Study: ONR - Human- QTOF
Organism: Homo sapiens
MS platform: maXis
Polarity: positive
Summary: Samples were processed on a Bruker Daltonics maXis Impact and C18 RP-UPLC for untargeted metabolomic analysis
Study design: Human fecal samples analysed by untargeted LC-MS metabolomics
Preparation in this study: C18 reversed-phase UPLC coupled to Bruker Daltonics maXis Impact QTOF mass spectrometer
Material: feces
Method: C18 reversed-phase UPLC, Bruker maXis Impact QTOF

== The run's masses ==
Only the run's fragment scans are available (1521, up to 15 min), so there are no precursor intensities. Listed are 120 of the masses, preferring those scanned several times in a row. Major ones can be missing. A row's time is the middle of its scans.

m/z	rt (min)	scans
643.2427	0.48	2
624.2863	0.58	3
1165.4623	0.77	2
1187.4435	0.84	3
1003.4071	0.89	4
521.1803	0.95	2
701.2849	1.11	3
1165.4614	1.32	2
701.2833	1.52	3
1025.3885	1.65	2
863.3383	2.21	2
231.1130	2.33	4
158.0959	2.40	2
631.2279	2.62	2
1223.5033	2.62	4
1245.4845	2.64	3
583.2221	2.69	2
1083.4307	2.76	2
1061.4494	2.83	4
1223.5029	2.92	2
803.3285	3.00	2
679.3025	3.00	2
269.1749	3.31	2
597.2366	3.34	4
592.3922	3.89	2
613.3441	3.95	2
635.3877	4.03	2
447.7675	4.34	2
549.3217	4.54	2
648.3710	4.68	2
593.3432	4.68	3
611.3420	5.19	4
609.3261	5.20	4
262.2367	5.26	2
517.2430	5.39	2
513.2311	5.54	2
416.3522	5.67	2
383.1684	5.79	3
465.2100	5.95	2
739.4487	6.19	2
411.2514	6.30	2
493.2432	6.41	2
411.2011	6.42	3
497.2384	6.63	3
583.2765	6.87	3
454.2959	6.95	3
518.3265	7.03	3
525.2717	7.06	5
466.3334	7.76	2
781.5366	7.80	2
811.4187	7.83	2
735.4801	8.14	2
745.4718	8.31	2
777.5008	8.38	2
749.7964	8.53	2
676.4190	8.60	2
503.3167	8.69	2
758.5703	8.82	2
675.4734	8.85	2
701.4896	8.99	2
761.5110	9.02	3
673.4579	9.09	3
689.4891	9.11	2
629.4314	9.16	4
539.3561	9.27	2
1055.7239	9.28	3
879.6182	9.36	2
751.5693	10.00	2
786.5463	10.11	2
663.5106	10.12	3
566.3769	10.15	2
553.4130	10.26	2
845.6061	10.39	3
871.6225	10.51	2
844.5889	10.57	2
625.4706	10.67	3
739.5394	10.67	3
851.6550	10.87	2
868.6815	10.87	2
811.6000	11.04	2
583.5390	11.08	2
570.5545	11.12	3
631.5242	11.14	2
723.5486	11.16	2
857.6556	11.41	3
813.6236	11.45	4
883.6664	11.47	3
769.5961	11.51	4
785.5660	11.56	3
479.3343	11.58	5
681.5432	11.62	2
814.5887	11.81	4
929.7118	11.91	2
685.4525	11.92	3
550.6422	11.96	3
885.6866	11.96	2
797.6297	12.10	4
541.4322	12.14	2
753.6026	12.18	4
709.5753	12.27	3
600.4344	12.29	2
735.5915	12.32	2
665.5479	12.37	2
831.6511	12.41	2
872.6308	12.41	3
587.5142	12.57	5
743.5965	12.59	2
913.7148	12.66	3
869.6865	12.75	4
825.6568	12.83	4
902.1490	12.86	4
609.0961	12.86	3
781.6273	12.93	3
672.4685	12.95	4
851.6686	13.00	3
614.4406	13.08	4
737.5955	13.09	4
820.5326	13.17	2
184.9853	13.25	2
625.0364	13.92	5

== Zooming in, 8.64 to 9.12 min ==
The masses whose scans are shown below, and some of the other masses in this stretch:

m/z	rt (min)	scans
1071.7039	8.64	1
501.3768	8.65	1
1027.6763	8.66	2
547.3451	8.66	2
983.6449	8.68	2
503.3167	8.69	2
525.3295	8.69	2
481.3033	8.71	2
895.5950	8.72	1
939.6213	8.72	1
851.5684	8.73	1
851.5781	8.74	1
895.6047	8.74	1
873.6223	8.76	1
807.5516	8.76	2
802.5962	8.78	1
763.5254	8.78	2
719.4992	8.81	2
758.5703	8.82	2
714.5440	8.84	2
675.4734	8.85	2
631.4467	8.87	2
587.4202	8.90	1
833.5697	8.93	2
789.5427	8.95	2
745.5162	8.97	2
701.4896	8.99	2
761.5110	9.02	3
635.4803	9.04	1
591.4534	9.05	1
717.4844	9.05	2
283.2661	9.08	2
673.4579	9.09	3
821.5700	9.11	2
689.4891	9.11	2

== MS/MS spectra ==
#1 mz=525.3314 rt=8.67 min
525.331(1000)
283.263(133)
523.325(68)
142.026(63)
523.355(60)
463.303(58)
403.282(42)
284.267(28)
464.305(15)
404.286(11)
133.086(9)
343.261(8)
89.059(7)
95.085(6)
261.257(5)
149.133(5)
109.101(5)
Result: Tentative composition C27H51NaO6P+. This ion alone may not settle the call.

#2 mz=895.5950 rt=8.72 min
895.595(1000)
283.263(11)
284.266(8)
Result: Tentatively CCCCCCCCCCCCCCCC(=O)OCCOCCOCCOCCOCCOCCOCCOCCOCCOCCOCCOCCOCCOCCO or a related isomer (C44H88O16, [M+Na]+). This ion alone may not settle the call. (p = 0.58).
Peaks: m/z 283.263 C18H35O2+; m/z 895.595 C44H88NaO16+ precursor

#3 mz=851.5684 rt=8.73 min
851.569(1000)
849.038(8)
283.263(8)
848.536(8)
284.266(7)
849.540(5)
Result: Tentative composition C42H84NaO15+. This ion alone may not settle the call.

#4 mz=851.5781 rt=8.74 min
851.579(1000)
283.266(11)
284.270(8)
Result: Tentatively CCCCCCCCCCCCCCCC(=O)OCCOCCOCCOCCOCCOCCOCCOCCOCCOCCOCCOCCOCCO or a related isomer (C42H84O15, [M+Na]+). This ion alone may not settle the call. (p = 0.55).
Peaks: m/z 283.266 C18H35O2+; m/z 851.579 C42H84NaO15+ precursor

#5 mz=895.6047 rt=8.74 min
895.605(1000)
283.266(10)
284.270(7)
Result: Tentatively CCCCCCCCCCCCCCCC(=O)OCCOCCOCCOCCOCCOCCOCCOCCOCCOCCOCCOCCOCCOCCO or a related isomer (C44H88O16, [M+Na]+). This ion alone may not settle the call. (p = 0.58).
Peaks: m/z 283.266 C18H35O2+; m/z 895.605 C44H88NaO16+ precursor

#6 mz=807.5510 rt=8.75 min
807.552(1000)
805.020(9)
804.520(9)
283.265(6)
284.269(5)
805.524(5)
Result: Tentative composition C40H80NaO14+. This ion alone may not settle the call.

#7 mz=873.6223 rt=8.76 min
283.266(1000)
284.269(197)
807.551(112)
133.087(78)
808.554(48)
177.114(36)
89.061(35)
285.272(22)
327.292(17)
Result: Appears at about the same time as scan 5, and the two masses fit one molecule, C44H88O16, as [M+Na]+ there and [M+H]+ here. Tentatively CCCCCCCCCCCCCCCC(=O)OCCOCCOCCOCCOCCOCCOCCOCCOCCOCCOCCOCCOCCOCCO or a related isomer (C44H88O16, [M+H]+). (p = 0.61).
Peaks: m/z 133.087 C6H13O3+; m/z 283.266 C18H35O2+; m/z 807.551 C42H79O14+

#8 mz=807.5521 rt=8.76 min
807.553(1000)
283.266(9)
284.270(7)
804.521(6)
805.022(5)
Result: Tentatively CCCCCCCCCCCCCCCC(=O)OCCOCCOCCOCCOCCOCCOCCOCCOCCOCCOCCOCCO or a related isomer (C40H80O14, [M+Na]+). (p = 0.64). Class: Fatty Acyls. This ion alone may not settle the call.
Peaks: m/z 283.266 C18H35O2+; m/z 807.553 C40H80NaO14+ precursor

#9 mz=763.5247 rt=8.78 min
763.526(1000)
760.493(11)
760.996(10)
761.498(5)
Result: The ion is C38H76NaO13+. This ion alone may not settle the call.

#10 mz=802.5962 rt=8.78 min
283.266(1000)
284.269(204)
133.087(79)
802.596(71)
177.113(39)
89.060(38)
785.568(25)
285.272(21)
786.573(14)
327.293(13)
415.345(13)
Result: Appears at about the same time as scan 8, and the two masses fit one molecule, C40H80O14, as [M+Na]+ there and [M+NH4]+ here. [M+NH4]+ of C40H80O14; probably CCCCCCCCCCCCCCCC(=O)OCCOCCOCCOCCOCCOCCOCCOCCOCCOCCOCCOCCO or a near isomer. (p = 0.72).
Peaks: m/z 133.087 C6H13O3+; m/z 283.266 C18H35O2+; m/z 802.596 C40H84NO14+ precursor

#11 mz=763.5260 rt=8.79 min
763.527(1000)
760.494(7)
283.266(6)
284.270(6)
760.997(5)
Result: The ion is C38H76NaO13+. This ion alone may not settle the call. (p = 0.91).
Peaks: m/z 283.266 C18H35O2+; m/z 763.527 C38H76NaO13+ precursor

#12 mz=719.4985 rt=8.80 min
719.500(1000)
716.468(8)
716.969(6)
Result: The ion is C36H72NaO12+. This ion alone may not settle the call.

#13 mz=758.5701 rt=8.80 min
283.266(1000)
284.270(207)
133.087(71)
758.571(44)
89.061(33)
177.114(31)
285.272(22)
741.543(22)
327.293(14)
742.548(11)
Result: [M+NH4]+ of C38H76O13; probably CCCCCCCCCCCCCCCC(=O)OCCOCCOCCOCCOCCOCCOCCOCCOCCOCCOCCO or a near isomer. (p = 0.72). Class: Fatty Acyls.
Peaks: m/z 133.087 C6H13O3+; m/z 283.266 C18H35O2+; m/z 758.571 C38H80NO13+ precursor

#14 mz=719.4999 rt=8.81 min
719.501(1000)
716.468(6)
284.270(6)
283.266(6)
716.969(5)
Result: The ion is C36H72NaO12+. This ion alone may not settle the call. (p = 0.91).
Peaks: m/z 283.266 C18H35O2+

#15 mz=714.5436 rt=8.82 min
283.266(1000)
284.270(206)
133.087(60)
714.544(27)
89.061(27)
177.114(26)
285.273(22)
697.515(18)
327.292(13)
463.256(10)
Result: [M+NH4]+ of C36H72O12; probably CCCCCCCCCCCCCCCC(=O)OCCOCCOCCOCCOCCOCCOCCOCCOCCOCCO or a near isomer. (p = 0.74).
Peaks: m/z 133.087 C6H13O3+; m/z 283.266 C18H35O2+; m/z 714.544 C36H76NO12+ precursor

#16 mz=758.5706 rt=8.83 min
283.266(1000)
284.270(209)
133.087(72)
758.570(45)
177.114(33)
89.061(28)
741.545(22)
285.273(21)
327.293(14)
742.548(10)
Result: [M+NH4]+ of C38H76O13; probably CCCCCCCCCCCCCCCC(=O)OCCOCCOCCOCCOCCOCCOCCOCCOCCOCCOCCO or a near isomer. (p = 0.72).
Peaks: m/z 133.087 C6H13O3+; m/z 283.266 C18H35O2+; m/z 758.570 C38H80NO13+ precursor

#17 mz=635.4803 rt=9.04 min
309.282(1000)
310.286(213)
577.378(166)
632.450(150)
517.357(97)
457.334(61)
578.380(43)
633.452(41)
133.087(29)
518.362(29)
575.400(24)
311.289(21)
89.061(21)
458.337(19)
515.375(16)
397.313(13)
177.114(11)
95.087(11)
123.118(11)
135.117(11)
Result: Tentatively CCCCCCCCC=CCCCCCCCC(=O)OCCOCCOCCOCCOCCOCCOCCOCCO or a related isomer (C34H66O10, [M+H]+). (p = 0.50).
Peaks: m/z 309.282 C20H37O2+

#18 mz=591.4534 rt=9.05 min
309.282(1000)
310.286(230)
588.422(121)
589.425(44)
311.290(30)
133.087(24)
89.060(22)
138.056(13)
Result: Ion C32H63O9+, likely [M+H]+ of C32H62O9; structure open. (p = 0.83). Class: Fatty Acyls.
Peaks: m/z 309.282 C20H37O2+
Structure candidates for C32H62O9 [M+H]+, most likely first: CCCCCCCCC=CCCCCCCCC(=O)OCCOCCOCCOCCOCCOCCOCCO (in silico) (18%); other (82%)

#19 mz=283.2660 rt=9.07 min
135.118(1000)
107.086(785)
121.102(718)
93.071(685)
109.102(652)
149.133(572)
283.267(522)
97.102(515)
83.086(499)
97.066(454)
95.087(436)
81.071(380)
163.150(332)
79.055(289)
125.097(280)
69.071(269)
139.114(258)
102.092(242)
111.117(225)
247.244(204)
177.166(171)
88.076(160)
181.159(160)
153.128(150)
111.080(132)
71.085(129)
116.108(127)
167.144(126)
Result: Ion C18H35O2+, likely [M+H]+ of C18H34O2; structure open. A better scan would help confirm this. (p = 0.80).
Peaks: m/z 69.071 C5H9+; m/z 71.085 C5H11+; m/z 79.055 C6H7+; m/z 81.071 C6H9+; m/z 83.086 C6H11+; m/z 93.071 C7H9+; m/z 95.087 C7H11+; m/z 97.066 C6H9O+; m/z 97.102 C7H13+; m/z 107.086 C8H11+; m/z 109.102 C8H13+; m/z 111.080 C7H11O+; m/z 111.117 C8H15+; m/z 121.102 C9H13+; m/z 125.097 C8H13O+; m/z 135.118 C10H15+; m/z 149.133 C11H17+; m/z 153.128 C10H17O+; m/z 167.144 C11H19O+; m/z 181.159 C12H21O+; m/z 247.244 C18H31+ loss of 2 H2O; m/z 283.267 C18H35O2+ precursor

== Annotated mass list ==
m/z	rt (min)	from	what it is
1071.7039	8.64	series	probably a PEG-type polymer or detergent, in a series 44.026 Da apart in neutral mass
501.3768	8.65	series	probably a PEG-type polymer or detergent, in a series 44.026 Da apart in neutral mass
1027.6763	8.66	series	probably a PEG-type polymer or detergent, in a series 44.026 Da apart in neutral mass
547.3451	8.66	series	probably a PEG-type polymer or detergent, in a series 44.026 Da apart in neutral mass
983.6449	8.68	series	probably a PEG-type polymer or detergent, in a series 44.026 Da apart in neutral mass
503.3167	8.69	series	probably a PEG-type polymer or detergent, in a series 44.026 Da apart in neutral mass
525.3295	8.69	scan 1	tentatively C27H51NaO6P+, in a PEG-type series, so probably a contaminant
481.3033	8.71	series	probably a PEG-type polymer or detergent, in a series 44.026 Da apart in neutral mass
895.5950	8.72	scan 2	tentatively CCCCCCCCCCCCCCCC(=O)OCCOCCOCCOCCOCCOCCOCCOCCOCCOCCOCCOCCOCCOCCO or an isomer, C44H88O16 [M+Na]+, usually a lab contaminant
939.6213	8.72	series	probably a PEG-type polymer or detergent, in a series 44.026 Da apart in neutral mass
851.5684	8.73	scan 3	tentatively C42H84NaO15+, in a PEG-type series, so probably a contaminant
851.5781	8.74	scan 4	tentatively CCCCCCCCCCCCCCCC(=O)OCCOCCOCCOCCOCCOCCOCCOCCOCCOCCOCCOCCOCCO or an isomer, C42H84O15 [M+Na]+, usually a lab contaminant
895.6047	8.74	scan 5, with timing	probably [M+Na]+ of the molecule that gives 873.6223 (C44H88O16), usually a lab contaminant
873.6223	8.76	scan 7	tentatively CCCCCCCCCCCCCCCC(=O)OCCOCCOCCOCCOCCOCCOCCOCCOCCOCCOCCOCCOCCOCCO or an isomer, C44H88O16 [M+H]+, usually a lab contaminant
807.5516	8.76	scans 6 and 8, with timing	probably [M+Na]+ of the molecule that gives 802.5962 (C40H80O14), usually a lab contaminant
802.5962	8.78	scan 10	likely CCCCCCCCCCCCCCCC(=O)OCCOCCOCCOCCOCCOCCOCCOCCOCCOCCOCCOCCO or an isomer, C40H80O14 [M+NH4]+, usually a lab contaminant
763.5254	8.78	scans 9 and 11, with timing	probably [M+Na]+ of the molecule that gives 758.5703 (C38H76O13), usually a lab contaminant
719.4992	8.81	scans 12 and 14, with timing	probably [M+Na]+ of the molecule that gives 714.5440 (C36H72O12), usually a lab contaminant
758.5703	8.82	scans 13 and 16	likely CCCCCCCCCCCCCCCC(=O)OCCOCCOCCOCCOCCOCCOCCOCCOCCOCCOCCO or an isomer, C38H76O13 [M+NH4]+, usually a lab contaminant
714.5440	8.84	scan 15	likely CCCCCCCCCCCCCCCC(=O)OCCOCCOCCOCCOCCOCCOCCOCCOCCOCCO or an isomer, C36H72O12 [M+NH4]+, usually a lab contaminant
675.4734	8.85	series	probably a PEG-type polymer or detergent, in a series 44.026 Da apart in neutral mass
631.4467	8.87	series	probably a PEG-type polymer or detergent, in a series 44.026 Da apart in neutral mass
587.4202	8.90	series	probably a PEG-type polymer or detergent, in a series 44.026 Da apart in neutral mass
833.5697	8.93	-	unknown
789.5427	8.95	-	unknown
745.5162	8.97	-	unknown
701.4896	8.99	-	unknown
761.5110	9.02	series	probably a PEG-type polymer or detergent, in a series 44.026 Da apart in neutral mass
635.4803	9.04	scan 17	tentatively CCCCCCCCC=CCCCCCCCC(=O)OCCOCCOCCOCCOCCOCCOCCOCCO or an isomer, C34H66O10 [M+H]+, usually a lab contaminant
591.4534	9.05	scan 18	probably C32H62O9 [M+H]+
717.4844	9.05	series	probably a PEG-type polymer or detergent, in a series 44.026 Da apart in neutral mass
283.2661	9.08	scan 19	probably C18H34O2 [M+H]+
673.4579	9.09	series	probably a PEG-type polymer or detergent, in a series 44.026 Da apart in neutral mass
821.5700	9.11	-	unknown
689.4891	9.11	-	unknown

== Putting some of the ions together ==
- At 8.76 min, 2 masses probably come from one molecule, tentatively CCCCCCCCCCCCCCCC(=O)OCCOCCOCCOCCOCCOCCOCCOCCOCCOCCOCCOCCOCCOCCO or an isomer (C44H88O16), usually a lab contaminant: 873.6223 [M+H]+ and 895.6047 [M+Na]+.
- At 8.78 min, 2 masses probably come from one molecule, likely CCCCCCCCCCCCCCCC(=O)OCCOCCOCCOCCOCCOCCOCCOCCOCCOCCOCCOCCO or an isomer (C40H80O14), usually a lab contaminant: 802.5962 [M+NH4]+ and 807.5516 [M+Na]+.
- At 8.82 min, 2 masses probably come from one molecule, likely CCCCCCCCCCCCCCCC(=O)OCCOCCOCCOCCOCCOCCOCCOCCOCCOCCOCCO or an isomer (C38H76O13), usually a lab contaminant: 758.5703 [M+NH4]+ and 763.5254 [M+Na]+.
- At 8.84 min, 2 masses probably come from one molecule, likely CCCCCCCCCCCCCCCC(=O)OCCOCCOCCOCCOCCOCCOCCOCCOCCOCCO or an isomer (C36H72O12), usually a lab contaminant: 714.5440 [M+NH4]+ and 719.4992 [M+Na]+.